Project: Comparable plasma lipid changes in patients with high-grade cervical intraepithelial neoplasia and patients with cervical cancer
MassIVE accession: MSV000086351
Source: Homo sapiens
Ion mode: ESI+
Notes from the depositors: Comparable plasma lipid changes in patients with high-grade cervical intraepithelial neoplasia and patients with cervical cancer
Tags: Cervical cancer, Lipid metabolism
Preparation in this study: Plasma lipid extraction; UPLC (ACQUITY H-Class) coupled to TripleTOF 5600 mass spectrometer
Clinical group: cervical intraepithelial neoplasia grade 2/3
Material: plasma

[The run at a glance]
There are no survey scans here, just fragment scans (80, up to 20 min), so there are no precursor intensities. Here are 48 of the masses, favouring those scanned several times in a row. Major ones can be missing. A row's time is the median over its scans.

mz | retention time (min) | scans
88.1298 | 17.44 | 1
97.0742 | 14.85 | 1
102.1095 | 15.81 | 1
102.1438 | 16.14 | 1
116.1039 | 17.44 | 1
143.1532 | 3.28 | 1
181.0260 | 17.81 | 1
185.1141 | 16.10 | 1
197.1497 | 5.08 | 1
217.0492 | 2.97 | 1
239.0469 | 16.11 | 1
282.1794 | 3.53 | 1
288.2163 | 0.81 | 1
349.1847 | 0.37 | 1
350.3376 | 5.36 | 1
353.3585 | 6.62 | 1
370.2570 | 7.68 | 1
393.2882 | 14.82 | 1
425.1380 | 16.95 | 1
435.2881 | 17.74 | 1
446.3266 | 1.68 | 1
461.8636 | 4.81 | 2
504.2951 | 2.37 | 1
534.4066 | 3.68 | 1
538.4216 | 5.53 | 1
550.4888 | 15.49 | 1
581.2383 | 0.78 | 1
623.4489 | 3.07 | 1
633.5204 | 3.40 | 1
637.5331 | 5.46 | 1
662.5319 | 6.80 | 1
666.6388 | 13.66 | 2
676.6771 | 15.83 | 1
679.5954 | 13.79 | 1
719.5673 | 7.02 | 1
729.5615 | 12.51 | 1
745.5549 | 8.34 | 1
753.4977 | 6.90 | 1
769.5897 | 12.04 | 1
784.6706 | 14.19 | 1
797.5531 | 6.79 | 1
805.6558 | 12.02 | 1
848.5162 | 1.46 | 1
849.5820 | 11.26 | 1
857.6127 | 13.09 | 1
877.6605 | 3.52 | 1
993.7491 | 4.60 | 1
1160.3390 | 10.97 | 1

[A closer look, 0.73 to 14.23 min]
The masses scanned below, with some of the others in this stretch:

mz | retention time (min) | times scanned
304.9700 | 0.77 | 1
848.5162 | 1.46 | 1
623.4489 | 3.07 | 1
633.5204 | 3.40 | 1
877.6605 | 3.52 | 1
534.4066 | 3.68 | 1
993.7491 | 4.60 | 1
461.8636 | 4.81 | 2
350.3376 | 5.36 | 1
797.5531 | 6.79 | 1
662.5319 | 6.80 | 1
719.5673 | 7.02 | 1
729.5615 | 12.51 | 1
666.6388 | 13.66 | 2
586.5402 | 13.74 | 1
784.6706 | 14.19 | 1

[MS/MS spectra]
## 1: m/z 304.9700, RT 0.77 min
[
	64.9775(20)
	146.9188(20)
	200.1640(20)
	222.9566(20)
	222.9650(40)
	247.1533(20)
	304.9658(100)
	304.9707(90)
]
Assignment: Likely inorganic or metal-containing ion. (p = 0.65)

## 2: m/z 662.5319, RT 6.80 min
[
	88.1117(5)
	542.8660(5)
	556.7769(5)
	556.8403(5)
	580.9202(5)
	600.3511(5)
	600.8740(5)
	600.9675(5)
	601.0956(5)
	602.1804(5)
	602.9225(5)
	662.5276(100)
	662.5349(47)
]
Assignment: Likely inorganic or metal-containing ion. (p = 0.65)

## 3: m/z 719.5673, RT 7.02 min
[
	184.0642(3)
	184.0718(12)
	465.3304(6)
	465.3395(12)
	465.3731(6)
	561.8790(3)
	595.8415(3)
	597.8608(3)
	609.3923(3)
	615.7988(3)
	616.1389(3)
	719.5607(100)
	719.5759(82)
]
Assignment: Ion formula probably C39H80N2O7P+. A better scan would help confirm this. (p = 0.72).
Peak assignments:
719.5759: C39H80N2O7P+ (precursor)
465.3731: C25H54O5P+
465.3304: C24H50O6P+
184.0718: C5H15NO4P+

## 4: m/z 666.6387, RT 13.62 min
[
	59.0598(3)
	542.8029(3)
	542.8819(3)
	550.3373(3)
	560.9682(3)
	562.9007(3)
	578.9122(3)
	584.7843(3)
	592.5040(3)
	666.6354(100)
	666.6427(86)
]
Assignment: Likely inorganic or metal-containing ion. (p = 0.65)

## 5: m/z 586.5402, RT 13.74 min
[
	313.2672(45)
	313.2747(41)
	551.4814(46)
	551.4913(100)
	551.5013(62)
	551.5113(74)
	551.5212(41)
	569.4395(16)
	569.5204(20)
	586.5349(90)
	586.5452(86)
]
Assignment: Ion formula probably C35H72NO5+. A better scan would help confirm this.

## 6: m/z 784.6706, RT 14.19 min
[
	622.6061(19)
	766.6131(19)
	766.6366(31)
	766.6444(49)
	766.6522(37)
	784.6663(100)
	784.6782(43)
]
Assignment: Ion formula probably C46H90NO8+. (p = 0.79).
Peak assignments:
784.6663: C46H90NO8+ (precursor)
766.6522: C46H88NO7+ loss of H2O

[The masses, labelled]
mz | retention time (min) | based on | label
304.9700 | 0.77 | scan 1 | probably an inorganic or metal-containing ion
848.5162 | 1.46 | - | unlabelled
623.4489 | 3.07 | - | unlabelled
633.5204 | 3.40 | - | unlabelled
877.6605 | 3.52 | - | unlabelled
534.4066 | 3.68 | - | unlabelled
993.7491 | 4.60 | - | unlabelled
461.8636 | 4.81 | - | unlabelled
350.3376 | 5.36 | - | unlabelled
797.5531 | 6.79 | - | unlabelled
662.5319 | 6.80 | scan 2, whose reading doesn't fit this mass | unlabelled
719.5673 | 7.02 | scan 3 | tentatively C39H80N2O7P+
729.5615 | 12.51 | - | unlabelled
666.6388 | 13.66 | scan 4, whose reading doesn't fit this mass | unlabelled
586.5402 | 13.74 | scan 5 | tentatively C35H72NO5+
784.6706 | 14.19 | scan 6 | tentatively C46H90NO8+